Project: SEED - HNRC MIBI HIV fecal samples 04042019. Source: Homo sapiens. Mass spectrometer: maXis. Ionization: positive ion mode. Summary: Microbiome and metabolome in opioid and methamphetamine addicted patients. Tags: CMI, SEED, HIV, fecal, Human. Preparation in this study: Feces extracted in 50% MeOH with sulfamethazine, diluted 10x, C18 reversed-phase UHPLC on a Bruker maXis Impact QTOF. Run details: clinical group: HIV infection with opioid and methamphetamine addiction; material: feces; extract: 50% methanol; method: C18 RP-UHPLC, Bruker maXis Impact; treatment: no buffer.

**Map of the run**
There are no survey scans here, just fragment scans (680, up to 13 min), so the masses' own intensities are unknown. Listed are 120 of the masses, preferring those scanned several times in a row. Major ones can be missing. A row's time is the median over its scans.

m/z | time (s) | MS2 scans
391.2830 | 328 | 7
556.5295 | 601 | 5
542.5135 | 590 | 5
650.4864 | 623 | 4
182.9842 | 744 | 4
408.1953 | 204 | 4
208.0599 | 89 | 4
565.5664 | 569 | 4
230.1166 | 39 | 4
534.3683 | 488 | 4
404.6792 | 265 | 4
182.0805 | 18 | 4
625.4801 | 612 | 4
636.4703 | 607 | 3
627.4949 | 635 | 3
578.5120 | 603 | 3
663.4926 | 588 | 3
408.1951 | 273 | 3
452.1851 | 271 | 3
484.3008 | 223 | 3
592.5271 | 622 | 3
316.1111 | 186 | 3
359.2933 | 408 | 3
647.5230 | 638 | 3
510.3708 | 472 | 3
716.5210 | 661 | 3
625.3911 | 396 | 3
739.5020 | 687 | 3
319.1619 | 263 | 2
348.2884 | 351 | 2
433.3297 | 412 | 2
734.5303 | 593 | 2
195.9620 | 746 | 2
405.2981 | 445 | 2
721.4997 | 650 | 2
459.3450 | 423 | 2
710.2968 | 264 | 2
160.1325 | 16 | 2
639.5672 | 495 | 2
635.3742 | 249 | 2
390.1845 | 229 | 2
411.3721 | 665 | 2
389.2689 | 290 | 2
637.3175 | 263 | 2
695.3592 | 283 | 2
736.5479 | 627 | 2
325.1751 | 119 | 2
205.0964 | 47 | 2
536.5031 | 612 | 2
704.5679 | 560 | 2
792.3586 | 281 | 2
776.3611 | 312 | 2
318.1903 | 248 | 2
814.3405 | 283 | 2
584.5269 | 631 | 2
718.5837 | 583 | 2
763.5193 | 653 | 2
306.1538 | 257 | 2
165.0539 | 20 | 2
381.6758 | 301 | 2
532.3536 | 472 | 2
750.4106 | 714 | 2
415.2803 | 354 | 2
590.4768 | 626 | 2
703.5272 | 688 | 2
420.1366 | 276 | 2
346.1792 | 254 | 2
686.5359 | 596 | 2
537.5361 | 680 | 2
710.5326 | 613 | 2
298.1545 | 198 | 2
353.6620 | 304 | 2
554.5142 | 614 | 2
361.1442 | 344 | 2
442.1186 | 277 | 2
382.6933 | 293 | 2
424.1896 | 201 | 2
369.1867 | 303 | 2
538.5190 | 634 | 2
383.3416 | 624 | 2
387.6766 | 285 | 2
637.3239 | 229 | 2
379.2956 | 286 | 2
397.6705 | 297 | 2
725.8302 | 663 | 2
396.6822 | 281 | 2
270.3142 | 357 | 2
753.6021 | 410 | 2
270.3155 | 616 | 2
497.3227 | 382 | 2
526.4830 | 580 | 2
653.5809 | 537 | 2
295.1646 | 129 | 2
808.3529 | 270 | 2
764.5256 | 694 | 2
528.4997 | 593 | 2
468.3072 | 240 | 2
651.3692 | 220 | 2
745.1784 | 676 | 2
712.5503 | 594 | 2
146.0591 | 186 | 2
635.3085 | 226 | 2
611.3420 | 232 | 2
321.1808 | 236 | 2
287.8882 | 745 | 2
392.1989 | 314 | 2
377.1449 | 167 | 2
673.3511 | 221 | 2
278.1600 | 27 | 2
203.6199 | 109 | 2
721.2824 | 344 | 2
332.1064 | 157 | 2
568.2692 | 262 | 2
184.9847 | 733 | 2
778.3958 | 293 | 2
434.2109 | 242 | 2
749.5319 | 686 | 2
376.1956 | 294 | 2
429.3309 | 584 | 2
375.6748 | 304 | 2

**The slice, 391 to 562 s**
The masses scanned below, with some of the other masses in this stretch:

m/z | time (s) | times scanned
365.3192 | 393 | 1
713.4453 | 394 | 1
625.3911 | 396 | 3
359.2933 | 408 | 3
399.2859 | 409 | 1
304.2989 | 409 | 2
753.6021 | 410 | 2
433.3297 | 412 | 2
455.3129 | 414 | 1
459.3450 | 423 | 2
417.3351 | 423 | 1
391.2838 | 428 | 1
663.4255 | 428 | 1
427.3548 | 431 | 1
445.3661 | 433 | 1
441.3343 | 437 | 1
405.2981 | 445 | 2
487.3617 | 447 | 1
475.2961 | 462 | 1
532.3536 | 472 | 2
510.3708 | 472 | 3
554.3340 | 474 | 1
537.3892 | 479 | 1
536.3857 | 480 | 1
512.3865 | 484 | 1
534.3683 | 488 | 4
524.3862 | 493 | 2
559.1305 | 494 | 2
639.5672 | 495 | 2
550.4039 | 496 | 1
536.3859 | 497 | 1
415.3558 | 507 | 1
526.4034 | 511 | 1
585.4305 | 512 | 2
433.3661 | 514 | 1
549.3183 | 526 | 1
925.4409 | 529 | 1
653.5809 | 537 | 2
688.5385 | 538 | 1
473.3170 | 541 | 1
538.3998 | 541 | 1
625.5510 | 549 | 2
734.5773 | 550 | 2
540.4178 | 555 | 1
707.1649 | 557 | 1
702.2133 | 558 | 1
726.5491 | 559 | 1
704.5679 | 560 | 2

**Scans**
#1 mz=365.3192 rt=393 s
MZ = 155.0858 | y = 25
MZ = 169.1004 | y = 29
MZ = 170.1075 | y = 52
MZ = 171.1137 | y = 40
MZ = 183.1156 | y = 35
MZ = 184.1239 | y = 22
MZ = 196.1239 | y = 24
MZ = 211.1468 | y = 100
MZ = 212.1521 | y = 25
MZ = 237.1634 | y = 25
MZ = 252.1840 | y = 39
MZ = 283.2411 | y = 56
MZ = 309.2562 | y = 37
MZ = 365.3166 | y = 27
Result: Best ion formula, uncertain: C27H41+. (p = 0.75).
Chance of each structure: Cc1cc2c(c3c1C(C(C)CCCC(C)C)CC3)CCC1CC(O)CCC21C as [M+H-H2O]+ 0.09; Cc1c2c(cc3c1CCC1(C)C3CCC1C(C)CCCC(C)C)C=CCC2 as [M+H]+ 0.05; other 0.86
Assigned peaks: 365.3166 precursor; 309.2562 C23H33+; 283.2411 C21H31+; 237.1634 C18H21+; 211.1468 C16H19+; 183.1156 C14H15+; 169.1004 C13H13+; 155.0858 C12H11+

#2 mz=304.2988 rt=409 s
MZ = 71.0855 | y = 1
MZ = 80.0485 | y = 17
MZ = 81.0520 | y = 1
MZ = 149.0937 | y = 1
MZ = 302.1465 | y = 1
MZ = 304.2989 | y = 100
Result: The ion is C21H38N+. (p = 1.00). Likely class: Pyridines and derivatives.
Assigned peaks: 304.2989 precursor; 80.0485 C5H6N+; 71.0855 C5H11+

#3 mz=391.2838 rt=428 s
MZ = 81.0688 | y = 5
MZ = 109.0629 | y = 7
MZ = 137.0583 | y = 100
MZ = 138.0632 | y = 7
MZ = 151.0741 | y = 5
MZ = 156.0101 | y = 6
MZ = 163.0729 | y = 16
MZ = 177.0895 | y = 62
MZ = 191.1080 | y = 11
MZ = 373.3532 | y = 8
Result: Ion C24H39O4+, likely [M+H]+ of C24H38O4; structure open. (p = 0.80).
Assigned peaks: 177.0895 C11H13O2+; 151.0741 C9H11O2+; 137.0583 C8H9O2+; 109.0629 C7H9O+; 81.0688 C6H9+

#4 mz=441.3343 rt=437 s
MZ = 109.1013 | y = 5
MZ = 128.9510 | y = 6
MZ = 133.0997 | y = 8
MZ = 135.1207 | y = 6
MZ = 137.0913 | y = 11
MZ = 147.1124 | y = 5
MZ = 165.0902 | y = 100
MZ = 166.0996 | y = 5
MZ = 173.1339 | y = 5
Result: The ion is C29H45O3+. (p = 1.00).
Chance of each structure for C29H44O3 [M+H]+: 13'-hydroxy-alpha-tocotrienol, CC(=CCCC(C)=CCCC(C)=CCCC1(C)CCc2c(C)c(O)c(C)c(C)c2O1)CO 0.23; CC(C)=CCC(=O)C(C)CCCC(C)=CCCC1(C)CCc2c(C)c(O)c(C)c(C)c2O1 (in silico) 0.09; CC(C)=CCCC(C)=CCCC(C)=CCCC1(C)CCc2c(C)c(OO)c(C)c(C)c2O1 0.04; CC(=CCCC(C)=CCCC(C)CCc1c(C)c(O)c(C)c(C)c1O)CCC=C1COC1 0.03; other 0.61
Assigned peaks: 165.0902 C10H13O2+; 133.0997 C10H13+; 109.1013 C8H13+

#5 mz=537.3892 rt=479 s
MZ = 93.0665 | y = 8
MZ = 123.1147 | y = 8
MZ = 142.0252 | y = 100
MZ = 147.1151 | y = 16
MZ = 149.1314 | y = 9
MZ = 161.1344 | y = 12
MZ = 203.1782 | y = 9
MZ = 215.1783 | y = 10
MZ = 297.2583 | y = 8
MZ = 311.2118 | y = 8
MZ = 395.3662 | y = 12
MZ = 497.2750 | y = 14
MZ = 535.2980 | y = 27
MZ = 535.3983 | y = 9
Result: By mass alone: 149.1314 C11H17+. No confident formula. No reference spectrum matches.

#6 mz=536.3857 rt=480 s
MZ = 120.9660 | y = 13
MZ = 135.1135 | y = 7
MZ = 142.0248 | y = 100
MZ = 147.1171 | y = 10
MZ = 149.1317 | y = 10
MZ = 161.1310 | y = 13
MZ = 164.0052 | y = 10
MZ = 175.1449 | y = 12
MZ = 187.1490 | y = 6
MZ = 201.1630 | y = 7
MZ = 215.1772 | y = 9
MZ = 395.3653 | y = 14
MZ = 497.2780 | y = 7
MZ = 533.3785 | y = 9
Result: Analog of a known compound (CCC(CCC(C)C1CCC2C3CC=C4CC(OP(=O)(O)OCCN)CCC4(C)C3CCC12C)C(C)C); mass difference -2.0157, -H2. Ion C31H55NO4P+, neutral C31H54NO4P. The link is tentative.
Assigned peaks: 395.3653 C29H47+; 215.1772 C16H23+; 201.1630 C15H21+; 161.1310 C12H17+; 149.1317 C11H17+; 147.1171 C11H15+; 142.0248 C2H9NO4P+

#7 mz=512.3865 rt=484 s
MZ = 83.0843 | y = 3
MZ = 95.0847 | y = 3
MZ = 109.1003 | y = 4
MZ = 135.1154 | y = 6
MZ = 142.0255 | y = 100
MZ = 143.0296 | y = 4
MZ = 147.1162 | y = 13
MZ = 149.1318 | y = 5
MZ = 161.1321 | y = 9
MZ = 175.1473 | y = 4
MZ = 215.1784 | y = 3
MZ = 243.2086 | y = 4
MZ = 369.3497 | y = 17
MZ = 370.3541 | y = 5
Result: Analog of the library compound (CC(C)CCCC(C)C1CCC2C3CC=C4CC(OP(=O)(O)OCCN)CCC4(C)C3CCC12C); mass difference +2.0157, +H2. Ion C29H55NO4P+, neutral C29H54NO4P. Most simply two more hydrogens (a reduced form), position undetermined. The link is tentative.
Assigned peaks: 369.3497 C27H45+; 243.2086 C18H27+; 215.1784 C16H23+; 175.1473 C13H19+; 161.1321 C12H17+; 149.1318 C11H17+; 147.1162 C11H15+; 142.0255 C2H9NO4P+; 135.1154 C10H15+; 109.1003 C8H13+; 95.0847 C7H11+; 83.0843 C6H11+

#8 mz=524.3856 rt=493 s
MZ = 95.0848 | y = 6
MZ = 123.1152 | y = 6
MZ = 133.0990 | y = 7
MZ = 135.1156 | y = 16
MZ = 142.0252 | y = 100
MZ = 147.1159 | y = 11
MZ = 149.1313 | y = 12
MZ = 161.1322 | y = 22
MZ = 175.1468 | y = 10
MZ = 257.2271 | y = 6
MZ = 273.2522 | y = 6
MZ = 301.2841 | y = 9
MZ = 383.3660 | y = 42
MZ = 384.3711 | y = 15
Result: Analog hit: a known compound | CC(C)CCCC(C)C1CCC2C3CC=C4CC(OP(=O)(O)OCCN)CCC4(C)C3CCC12C | [M+H]+ | delta +14.0157 | +CH2. Likely C30H54NO4P, observed as [M+H]+. Probably one more CH2 (methylated form or homolog); the site is not known. The scaffold is a hypothesis.
Assigned peaks: 383.3660 C28H47+; 257.2271 C19H29+; 175.1468 C13H19+; 161.1322 C12H17+; 149.1313 C11H17+; 147.1159 C11H15+; 142.0252 C2H9NO4P+; 135.1156 C10H15+; 133.0990 C10H13+; 123.1152 C9H15+; 95.0848 C7H11+

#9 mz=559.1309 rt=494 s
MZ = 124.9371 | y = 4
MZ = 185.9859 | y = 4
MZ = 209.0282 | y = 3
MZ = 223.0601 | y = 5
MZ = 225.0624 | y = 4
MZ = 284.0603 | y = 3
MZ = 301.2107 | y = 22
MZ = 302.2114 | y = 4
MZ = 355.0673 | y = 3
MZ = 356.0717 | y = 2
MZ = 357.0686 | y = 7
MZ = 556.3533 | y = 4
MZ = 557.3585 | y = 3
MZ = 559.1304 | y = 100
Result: Likely siloxane background ion. A better scan would help confirm this. (p = 0.93)

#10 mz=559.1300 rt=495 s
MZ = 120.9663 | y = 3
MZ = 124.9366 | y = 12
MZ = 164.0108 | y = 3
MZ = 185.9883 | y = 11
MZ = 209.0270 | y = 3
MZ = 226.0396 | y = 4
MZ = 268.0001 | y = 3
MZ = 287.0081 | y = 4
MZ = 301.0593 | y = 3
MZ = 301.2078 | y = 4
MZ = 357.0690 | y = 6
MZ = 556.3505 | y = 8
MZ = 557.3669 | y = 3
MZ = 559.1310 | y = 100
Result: Likely siloxane background ion. A better scan would help confirm this. (p = 0.93)

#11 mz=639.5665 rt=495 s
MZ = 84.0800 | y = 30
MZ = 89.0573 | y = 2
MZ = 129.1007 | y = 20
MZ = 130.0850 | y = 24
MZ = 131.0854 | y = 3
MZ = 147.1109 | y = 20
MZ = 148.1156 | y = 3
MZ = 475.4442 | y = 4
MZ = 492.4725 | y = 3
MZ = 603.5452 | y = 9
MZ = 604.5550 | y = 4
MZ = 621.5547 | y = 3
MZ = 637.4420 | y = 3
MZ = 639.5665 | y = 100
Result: Ion C38H75N2O5+, likely [M+H]+ of C38H74N2O5; structure open. (p = 0.95).
Chance of each structure for C38H74N2O5 [M+H]+: NCCCCC(NC(=O)CCCCCCCCCCCCCCCCCCCCCCCCCCCCCCC(=O)O)C(=O)O (in silico) 0.07; CCCCCCCCCCCCCCCC(=O)OC(CCCCCCCCCCCCC)CC(=O)NC(CCCCN)C(=O)O (in silico) 0.06; other 0.87
Assigned peaks: 639.5665 precursor; 621.5547 C38H73N2O4+; 603.5452 C38H71N2O3+; 492.4725 C32H62NO2+; 147.1109 C6H15N2O2+; 130.0850 C6H12NO2+; 129.1007 C6H13N2O+; 84.0800 C5H10N+

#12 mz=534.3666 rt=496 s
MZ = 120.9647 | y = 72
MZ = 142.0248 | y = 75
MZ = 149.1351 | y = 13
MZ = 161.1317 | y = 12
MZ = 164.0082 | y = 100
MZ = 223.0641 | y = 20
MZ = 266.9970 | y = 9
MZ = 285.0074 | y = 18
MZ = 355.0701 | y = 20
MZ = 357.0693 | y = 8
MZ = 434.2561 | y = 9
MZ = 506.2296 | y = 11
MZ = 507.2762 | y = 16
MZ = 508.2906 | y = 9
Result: Ion C29H54NNaO4P+, likely [M+Na]+ of C29H54NO4P; structure open. (p = 0.82).
Chance of each structure for C29H54NO4P [M+Na]+: CC(C)CCCC(C)C1CCC2C3CCC4CC(OP(=O)(O)OCCN)CCC4(C)C3CCC12C (in silico) 0.21; other 0.79
Assigned peaks: 161.1317 C12H17+

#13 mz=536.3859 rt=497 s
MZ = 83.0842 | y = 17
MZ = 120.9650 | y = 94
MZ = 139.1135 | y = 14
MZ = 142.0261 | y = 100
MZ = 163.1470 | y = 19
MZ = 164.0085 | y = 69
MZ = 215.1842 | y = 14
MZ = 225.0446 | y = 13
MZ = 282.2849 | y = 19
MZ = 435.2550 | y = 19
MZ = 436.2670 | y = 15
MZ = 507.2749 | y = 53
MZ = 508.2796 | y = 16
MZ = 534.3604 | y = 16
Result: By mass alone: 163.1470 C12H19+, 83.0842 C6H11+. No confident formula. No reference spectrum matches.

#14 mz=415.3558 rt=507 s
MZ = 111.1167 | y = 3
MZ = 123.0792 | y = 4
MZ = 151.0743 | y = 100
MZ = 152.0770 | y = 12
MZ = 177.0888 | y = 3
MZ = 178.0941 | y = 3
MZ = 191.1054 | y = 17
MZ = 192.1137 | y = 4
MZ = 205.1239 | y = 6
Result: Ion C28H47O2+, likely [M+H]+ of C28H46O2; structure open. (p = 0.70). Likely class: Prenol lipids.
Chance of each structure for C28H46O2 [M+H]+: CC(C)=CCCC(C)CCCC(C)CCCC1(C)CCc2cc(O)c(C)c(C)c2O1 0.28; CC(C)=CCCC(C)CCCC(C)CCCC1(C)CCc2c(C)c(O)cc(C)c2O1 0.13; other 0.59
Assigned peaks: 191.1054 C12H15O2+; 151.0743 C9H11O2+

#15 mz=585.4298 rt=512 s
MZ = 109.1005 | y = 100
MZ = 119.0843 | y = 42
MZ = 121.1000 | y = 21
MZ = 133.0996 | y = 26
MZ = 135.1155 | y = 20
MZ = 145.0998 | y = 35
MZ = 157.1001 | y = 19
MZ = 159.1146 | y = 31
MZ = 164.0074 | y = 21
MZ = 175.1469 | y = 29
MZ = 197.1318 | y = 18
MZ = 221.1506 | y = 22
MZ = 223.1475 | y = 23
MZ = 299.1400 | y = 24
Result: Ion C40H57O3+, likely [M+H]+ of C40H56O3; structure open. (p = 0.79).
Chance of each structure for C40H56O3 [M+H]+: Antheraxanthin, CC(C=CC=C(C)C=CC1=C(C)CC(O)CC1(C)C)=CC=CC=C(C)C=CC=C(C)C=CC12OC1(C)CC(O)CC2(C)C 0.24; capsanthin, CC(C=CC=C(C)C=CC(=O)C1(C)CC(O)CC1(C)C)=CC=CC=C(C)C=CC=C(C)C=CC1=C(C)CC(O)CC1(C)C 0.21; CC(=O)CCCC(C)(C)C(=O)C=CC(C)=CC=CC(C)=CC=CC=C(C)C=CC=C(C)C=CC12OC1(C)CCCC2(C)C 0.04; other 0.51
Assigned peaks: 299.1400 C22H19O+; 223.1475 C17H19+; 221.1506 C14H21O2+; 197.1318 C15H17+; 175.1469 C13H19+; 159.1146 C12H15+; 157.1001 C12H13+; 145.0998 C11H13+; 135.1155 C10H15+; 133.0996 C10H13+; 121.1000 C9H13+; 119.0843 C9H11+; 109.1005 C8H13+

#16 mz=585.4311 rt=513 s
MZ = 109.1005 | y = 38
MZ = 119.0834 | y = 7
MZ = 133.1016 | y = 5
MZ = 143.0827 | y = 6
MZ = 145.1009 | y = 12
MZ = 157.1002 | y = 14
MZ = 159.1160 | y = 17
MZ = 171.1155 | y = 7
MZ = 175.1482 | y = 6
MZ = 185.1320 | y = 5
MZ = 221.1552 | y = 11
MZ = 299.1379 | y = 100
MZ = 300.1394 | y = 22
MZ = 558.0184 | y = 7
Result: The ion is C40H57O3+. A better scan would help confirm this. Some main peaks are unassigned, so the spectrum may be mixed.

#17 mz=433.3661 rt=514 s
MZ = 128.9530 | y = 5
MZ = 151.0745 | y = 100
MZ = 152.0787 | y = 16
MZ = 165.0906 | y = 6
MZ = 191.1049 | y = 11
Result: Ion C28H49O3+, likely [M+H]+ of C28H48O3; structure open. (p = 0.95).
Assigned peaks: 191.1049 C12H15O2+; 165.0906 C10H13O2+; 151.0745 C9H11O2+

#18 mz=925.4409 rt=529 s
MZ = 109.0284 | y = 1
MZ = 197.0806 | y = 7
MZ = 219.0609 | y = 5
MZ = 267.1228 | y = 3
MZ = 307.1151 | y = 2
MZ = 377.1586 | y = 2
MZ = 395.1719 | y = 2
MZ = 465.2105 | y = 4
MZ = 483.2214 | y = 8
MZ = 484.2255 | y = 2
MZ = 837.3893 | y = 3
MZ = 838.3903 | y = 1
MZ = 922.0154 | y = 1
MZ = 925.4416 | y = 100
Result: Ion C44H70NaO19+, likely [M+Na]+ of C44H70O19; structure open. (p = 0.83). Likely class: Organooxygen compounds.
Chance of each structure for C44H70O19 [M+Na]+: CC(C)C(=O)OCC1OC(OC2(COC(=O)C(C)C)OC(COC(=O)C(C)C)C(OC(=O)C(C)C)C2OC(=O)C(C)C)C(OC(=O)C(C)C)C(OC(=O)C(C)C)C1OC(=O)C(C)C 0.24; CCCC(=O)OCC1OC(OC2C(COC(=O)CCC)OC(COC(=O)CCC)(OC(=O)CCC)C2OC(=O)CCC)C(OC(=O)CCC)C(OC(=O)CCC)C1OC(=O)CCC 0.11; CC(C)C(=O)OCC1OC(OC2C(COC(=O)C(C)C)OC(OC(=O)C(C)C)C(OC(=O)C(C)C)C2OC(=O)C(C)C)C(OC(=O)C(C)C)C(OC(=O)C(C)C)C1OC(=O)C(C)C 0.08; CC(C)C(=O)OCC1OC(OC2OC(COC(=O)C(C)C)C(OC(=O)C(C)C)C(OC(=O)C(C)C)C2OC(=O)C(C)C)C(OC(=O)C(C)C)C(OC(=O)C(C)C)C1OC(=O)C(C)C 0.07; CCCC(=O)OCC1OC(OC2(COC(=O)CCC)OC(COC(=O)CCC)C(OC(=O)CCC)C2OC(=O)CCC)C(OC(=O)CCC)C(OC(=O)CCC)C1OC(=O)CCC 0.07; other 0.43
Assigned peaks: 925.4416 precursor; 377.1586 C20H25O7+; 267.1228 C14H19O5+; 219.0609 C10H12NaO4+; 197.0806 C10H13O4+; 109.0284 C6H5O2+

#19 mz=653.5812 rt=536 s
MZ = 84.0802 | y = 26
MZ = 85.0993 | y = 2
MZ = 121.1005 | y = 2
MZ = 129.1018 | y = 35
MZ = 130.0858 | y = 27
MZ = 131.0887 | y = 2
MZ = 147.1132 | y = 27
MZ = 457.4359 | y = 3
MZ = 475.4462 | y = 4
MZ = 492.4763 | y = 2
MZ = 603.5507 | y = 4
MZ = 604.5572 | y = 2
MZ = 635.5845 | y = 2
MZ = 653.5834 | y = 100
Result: Ion C39H77N2O5+, likely [M+H]+ of C39H76N2O5; structure open. (p = 0.72).
Chance of each structure for C39H76N2O5 [M+H]+: COC(=O)CCCCCCCCCCCCCCCCCCCCCCCCCCCCCCC(=O)NC(CCCCN)C(=O)O (in silico) 0.10; other 0.90
Assigned peaks: 653.5834 precursor; 492.4763 C32H62NO2+; 457.4359 C27H57N2O3+; 147.1132 C6H15N2O2+; 130.0858 C6H12NO2+; 129.1018 C6H13N2O+; 121.1005 C9H13+; 85.0993 C6H13+; 84.0802 C5H10N+

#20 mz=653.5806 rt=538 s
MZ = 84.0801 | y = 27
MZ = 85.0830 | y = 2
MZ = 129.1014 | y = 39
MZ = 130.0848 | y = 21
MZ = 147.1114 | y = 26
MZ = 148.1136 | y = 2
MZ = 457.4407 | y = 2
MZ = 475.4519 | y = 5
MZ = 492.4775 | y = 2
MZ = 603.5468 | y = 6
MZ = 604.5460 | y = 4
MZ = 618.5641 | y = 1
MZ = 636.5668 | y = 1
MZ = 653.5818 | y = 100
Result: Ion C39H77N2O5+, likely [M+H]+ of C39H76N2O5; structure open. (p = 0.72).
Chance of each structure for C39H76N2O5 [M+H]+: COC(=O)CCCCCCCCCCCCCCCCCCCCCCCCCCCCCCC(=O)NC(CCCCN)C(=O)O (in silico) 0.10; other 0.90
Assigned peaks: 653.5818 precursor; 603.5468 C38H71N2O3+; 492.4775 C32H62NO2+; 475.4519 C32H59O2+; 147.1114 C6H15N2O2+; 130.0848 C6H12NO2+; 129.1014 C6H13N2O+; 84.0801 C5H10N+

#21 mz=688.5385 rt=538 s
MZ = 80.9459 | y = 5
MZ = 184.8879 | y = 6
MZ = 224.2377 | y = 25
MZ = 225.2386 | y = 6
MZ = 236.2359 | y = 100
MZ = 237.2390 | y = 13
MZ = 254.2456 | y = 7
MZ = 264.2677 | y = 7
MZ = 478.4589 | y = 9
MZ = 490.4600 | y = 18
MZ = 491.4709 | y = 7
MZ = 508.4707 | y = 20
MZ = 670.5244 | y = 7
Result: A weak lead: HexCer 32:1;O3, C38H73NO9, [M+H]+. (p = 0.68).
Assigned peaks: 670.5244 C38H72NO8+; 508.4707 C32H62NO3+; 490.4600 C32H60NO2+; 478.4589 C31H60NO2+; 264.2677 C18H34N+; 254.2456 C16H32NO+; 236.2359 C16H30N+; 224.2377 C15H30N+

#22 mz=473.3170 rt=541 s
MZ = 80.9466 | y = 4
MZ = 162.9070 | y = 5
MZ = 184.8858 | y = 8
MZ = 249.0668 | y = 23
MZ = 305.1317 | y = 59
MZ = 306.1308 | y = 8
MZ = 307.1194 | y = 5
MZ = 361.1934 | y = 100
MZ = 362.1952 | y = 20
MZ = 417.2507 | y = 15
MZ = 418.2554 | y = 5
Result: Ion C29H46O3P+, likely [M+H]+ of C29H45O3P; structure open. (p = 0.94).
Chance of each structure for C29H45O3P [M+H]+: CC(C)(C)c1ccc(OP(C)(=O)Oc2ccc(C(C)(C)C)cc2C(C)(C)C)c(C(C)(C)C)c1 0.25; bis(2,4-ditert-butylphenyl) methyl phosphite, COP(Oc1ccc(C(C)(C)C)cc1C(C)(C)C)Oc1ccc(C(C)(C)C)cc1C(C)(C)C 0.14; Cc1cc(C(C)(C)C)c(OP(O)Oc2ccc(C(C)(C)C)cc2C(C)(C)C)c(C(C)(C)C)c1 0.11; other 0.50
Assigned peaks: 417.2507 C25H38O3P+; 361.1934 C21H30O3P+

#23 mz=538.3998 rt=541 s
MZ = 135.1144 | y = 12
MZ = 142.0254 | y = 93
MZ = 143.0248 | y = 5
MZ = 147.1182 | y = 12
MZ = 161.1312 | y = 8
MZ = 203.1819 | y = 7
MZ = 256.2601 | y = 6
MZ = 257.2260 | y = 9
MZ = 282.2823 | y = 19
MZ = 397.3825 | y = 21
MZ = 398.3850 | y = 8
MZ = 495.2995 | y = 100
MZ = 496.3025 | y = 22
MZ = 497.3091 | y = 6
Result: Best ion formula, uncertain: C31H57NO4P+. Some main peaks are unassigned, so the spectrum may be mixed.

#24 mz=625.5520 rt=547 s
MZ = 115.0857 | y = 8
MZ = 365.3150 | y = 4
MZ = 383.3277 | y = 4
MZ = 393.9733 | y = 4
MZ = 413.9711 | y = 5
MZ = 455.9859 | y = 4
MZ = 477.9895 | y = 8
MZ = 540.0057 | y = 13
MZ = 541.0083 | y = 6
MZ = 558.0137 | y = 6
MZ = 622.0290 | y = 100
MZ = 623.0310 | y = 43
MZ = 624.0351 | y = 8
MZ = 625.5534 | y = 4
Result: The ion is C37H73N2O5+. Some main peaks are unassigned, so the spectrum may be mixed.

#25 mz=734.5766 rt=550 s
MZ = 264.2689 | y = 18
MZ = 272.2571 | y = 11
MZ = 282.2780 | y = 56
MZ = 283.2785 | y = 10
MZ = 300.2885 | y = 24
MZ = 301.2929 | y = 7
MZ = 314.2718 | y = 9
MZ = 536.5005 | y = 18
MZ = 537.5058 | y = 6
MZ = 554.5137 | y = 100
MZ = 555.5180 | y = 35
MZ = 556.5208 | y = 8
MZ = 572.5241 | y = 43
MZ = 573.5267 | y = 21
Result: Ion C40H80NO10+, likely [M+H]+ of C40H79NO10; structure open. (p = 0.97).
Assigned peaks: 572.5241 C34H70NO5+; 554.5137 C34H68NO4+; 536.5005 C34H66NO3+; 300.2885 C18H38NO2+; 282.2780 C18H36NO+; 272.2571 C16H34NO2+; 264.2689 C18H34N+

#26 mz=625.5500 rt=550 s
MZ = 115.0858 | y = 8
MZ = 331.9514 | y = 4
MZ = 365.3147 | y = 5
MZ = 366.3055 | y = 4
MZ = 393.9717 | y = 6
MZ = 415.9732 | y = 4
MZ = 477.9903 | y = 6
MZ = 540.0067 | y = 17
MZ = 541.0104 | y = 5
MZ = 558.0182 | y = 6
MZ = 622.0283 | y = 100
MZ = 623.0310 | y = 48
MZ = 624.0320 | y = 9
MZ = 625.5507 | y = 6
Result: The ion is C37H73N2O5+. Some main peaks are unassigned, so the spectrum may be mixed.

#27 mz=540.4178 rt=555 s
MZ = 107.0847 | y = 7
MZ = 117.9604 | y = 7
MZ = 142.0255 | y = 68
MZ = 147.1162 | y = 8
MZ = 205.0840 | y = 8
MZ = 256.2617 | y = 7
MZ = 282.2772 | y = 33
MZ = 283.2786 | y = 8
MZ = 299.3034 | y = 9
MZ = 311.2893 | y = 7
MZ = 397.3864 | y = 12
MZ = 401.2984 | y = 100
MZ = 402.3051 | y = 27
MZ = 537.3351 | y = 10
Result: Best ion formula, uncertain: C31H59NO4P+. A better scan would help confirm this. Some main peaks are unassigned, so the spectrum may be mixed.

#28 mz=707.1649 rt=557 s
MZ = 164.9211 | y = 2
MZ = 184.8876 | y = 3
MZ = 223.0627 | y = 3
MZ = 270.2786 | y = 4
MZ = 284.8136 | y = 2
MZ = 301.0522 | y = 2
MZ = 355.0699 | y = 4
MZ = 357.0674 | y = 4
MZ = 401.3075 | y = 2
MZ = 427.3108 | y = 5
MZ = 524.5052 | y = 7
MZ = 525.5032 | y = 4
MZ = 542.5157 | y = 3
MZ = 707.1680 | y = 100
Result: Likely siloxane background ion. A better scan would help confirm this. (p = 0.93)

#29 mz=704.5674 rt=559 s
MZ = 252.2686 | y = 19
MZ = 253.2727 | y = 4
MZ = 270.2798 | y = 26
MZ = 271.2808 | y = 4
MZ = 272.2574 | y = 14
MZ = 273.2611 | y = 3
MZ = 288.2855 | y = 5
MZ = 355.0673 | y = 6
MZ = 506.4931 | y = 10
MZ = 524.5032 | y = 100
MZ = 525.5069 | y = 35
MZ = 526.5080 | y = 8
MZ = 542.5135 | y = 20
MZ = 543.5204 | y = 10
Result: Ion C39H78NO9+, likely [M+H]+ of C39H77NO9; structure open. (p = 0.99).
Assigned peaks: 542.5135 C33H68NO4+; 524.5032 C33H66NO3+; 506.4931 C33H64NO2+; 288.2855 C17H38NO2+; 272.2574 C16H34NO2+; 270.2798 C17H36NO+; 252.2686 C17H34N+

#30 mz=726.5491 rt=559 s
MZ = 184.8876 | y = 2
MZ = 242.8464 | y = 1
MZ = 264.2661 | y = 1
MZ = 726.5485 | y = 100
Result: Comes out with scan 29, and the two masses fit one molecule, C39H77NO9, as [M+H]+ there and [M+Na]+ here. The ion is then C39H77NNaO9+.

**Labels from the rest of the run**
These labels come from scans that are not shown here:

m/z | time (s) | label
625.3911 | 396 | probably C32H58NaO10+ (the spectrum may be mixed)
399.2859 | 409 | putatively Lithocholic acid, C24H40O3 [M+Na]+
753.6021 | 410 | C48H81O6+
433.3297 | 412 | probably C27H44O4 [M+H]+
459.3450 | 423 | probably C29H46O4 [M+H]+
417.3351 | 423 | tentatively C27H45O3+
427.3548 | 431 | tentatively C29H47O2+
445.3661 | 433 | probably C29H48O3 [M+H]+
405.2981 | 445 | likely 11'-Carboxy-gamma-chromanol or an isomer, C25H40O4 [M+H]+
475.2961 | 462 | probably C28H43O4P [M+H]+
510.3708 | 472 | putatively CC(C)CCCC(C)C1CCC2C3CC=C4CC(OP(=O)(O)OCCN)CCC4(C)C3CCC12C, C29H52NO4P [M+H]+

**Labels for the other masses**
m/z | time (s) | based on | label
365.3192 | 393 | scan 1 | tentatively C27H41+
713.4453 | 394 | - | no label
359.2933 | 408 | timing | probably [M+H-H2O]+ of the molecule that gives 399.2859 (putatively Lithocholic acid)
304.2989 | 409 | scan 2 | C21H38N+
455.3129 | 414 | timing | probably [M+Na]+ of the molecule that gives 433.3297 (C27H44O4)
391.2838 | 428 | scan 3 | probably C24H38O4 [M+H]+
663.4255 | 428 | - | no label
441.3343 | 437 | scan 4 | C29H45O3+
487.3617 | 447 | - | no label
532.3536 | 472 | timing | probably [M+Na]+ of the molecule that gives 510.3708 (C29H52NO4P)
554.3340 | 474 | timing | probably [M+2Na-H]+ of the molecule that gives 510.3708 (C29H52NO4P)
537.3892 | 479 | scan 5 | no label
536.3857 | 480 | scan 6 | C31H55NO4P+
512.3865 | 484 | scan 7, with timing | probably [M+H]+ of the molecule that gives 534.3683 (C29H54NO4P)
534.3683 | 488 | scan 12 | probably C29H54NO4P [M+Na]+
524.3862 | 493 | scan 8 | probably C30H54NO4P [M+H]+
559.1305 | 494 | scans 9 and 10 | probably a siloxane background ion
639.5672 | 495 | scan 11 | probably C38H74N2O5 [M+H]+
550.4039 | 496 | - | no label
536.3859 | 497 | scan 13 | no label
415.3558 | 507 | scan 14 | probably C28H46O2 [M+H]+
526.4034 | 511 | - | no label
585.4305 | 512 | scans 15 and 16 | probably C40H56O3 [M+H]+
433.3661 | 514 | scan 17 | probably C28H48O3 [M+H]+
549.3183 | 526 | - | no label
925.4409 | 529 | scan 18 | probably C44H70O19 [M+Na]+
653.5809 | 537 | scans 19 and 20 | probably C39H76N2O5 [M+H]+
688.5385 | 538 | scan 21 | tentatively HexCer 32:1;O3, C38H73NO9 [M+H]+
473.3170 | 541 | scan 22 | probably C29H45O3P [M+H]+
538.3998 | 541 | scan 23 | tentatively C31H57NO4P+ (the spectrum may be mixed)
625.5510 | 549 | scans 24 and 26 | probably C37H73N2O5+ (the spectrum may be mixed)
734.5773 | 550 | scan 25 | probably C40H79NO10 [M+H]+
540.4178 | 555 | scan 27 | tentatively C31H59NO4P+ (the spectrum may be mixed)
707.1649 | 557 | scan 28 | probably a siloxane background ion
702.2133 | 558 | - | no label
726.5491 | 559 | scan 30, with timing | probably [M+Na]+ of the molecule that gives 704.5679 (C39H77NO9)
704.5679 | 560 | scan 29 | probably C39H77NO9 [M+H]+

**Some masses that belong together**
- At 409 s, 2 masses probably come from one molecule, putatively Lithocholic acid (C24H40O3): 399.2859 [M+Na]+ and 359.2933 [M+H-H2O]+.
- At 412 s, 2 masses probably come from one molecule, C27H44O4: 433.3297 [M+H]+ and 455.3129 [M+Na]+.
- At 472 s, 3 masses probably come from one molecule, putatively CC(C)CCCC(C)C1CCC2C3CC=C4CC(OP(=O)(O)OCCN)CCC4(C)C3CCC12C (C29H52NO4P): 510.3708 [M+H]+, 532.3536 [M+Na]+ and 554.3340 [M+2Na-H]+.
- At 488 s, 2 masses probably come from one molecule, C29H54NO4P: 534.3683 [M+Na]+ and 512.3865 [M+H]+.
- At 560 s, 2 masses probably come from one molecule, C39H77NO9: 704.5679 [M+H]+ and 726.5491 [M+Na]+.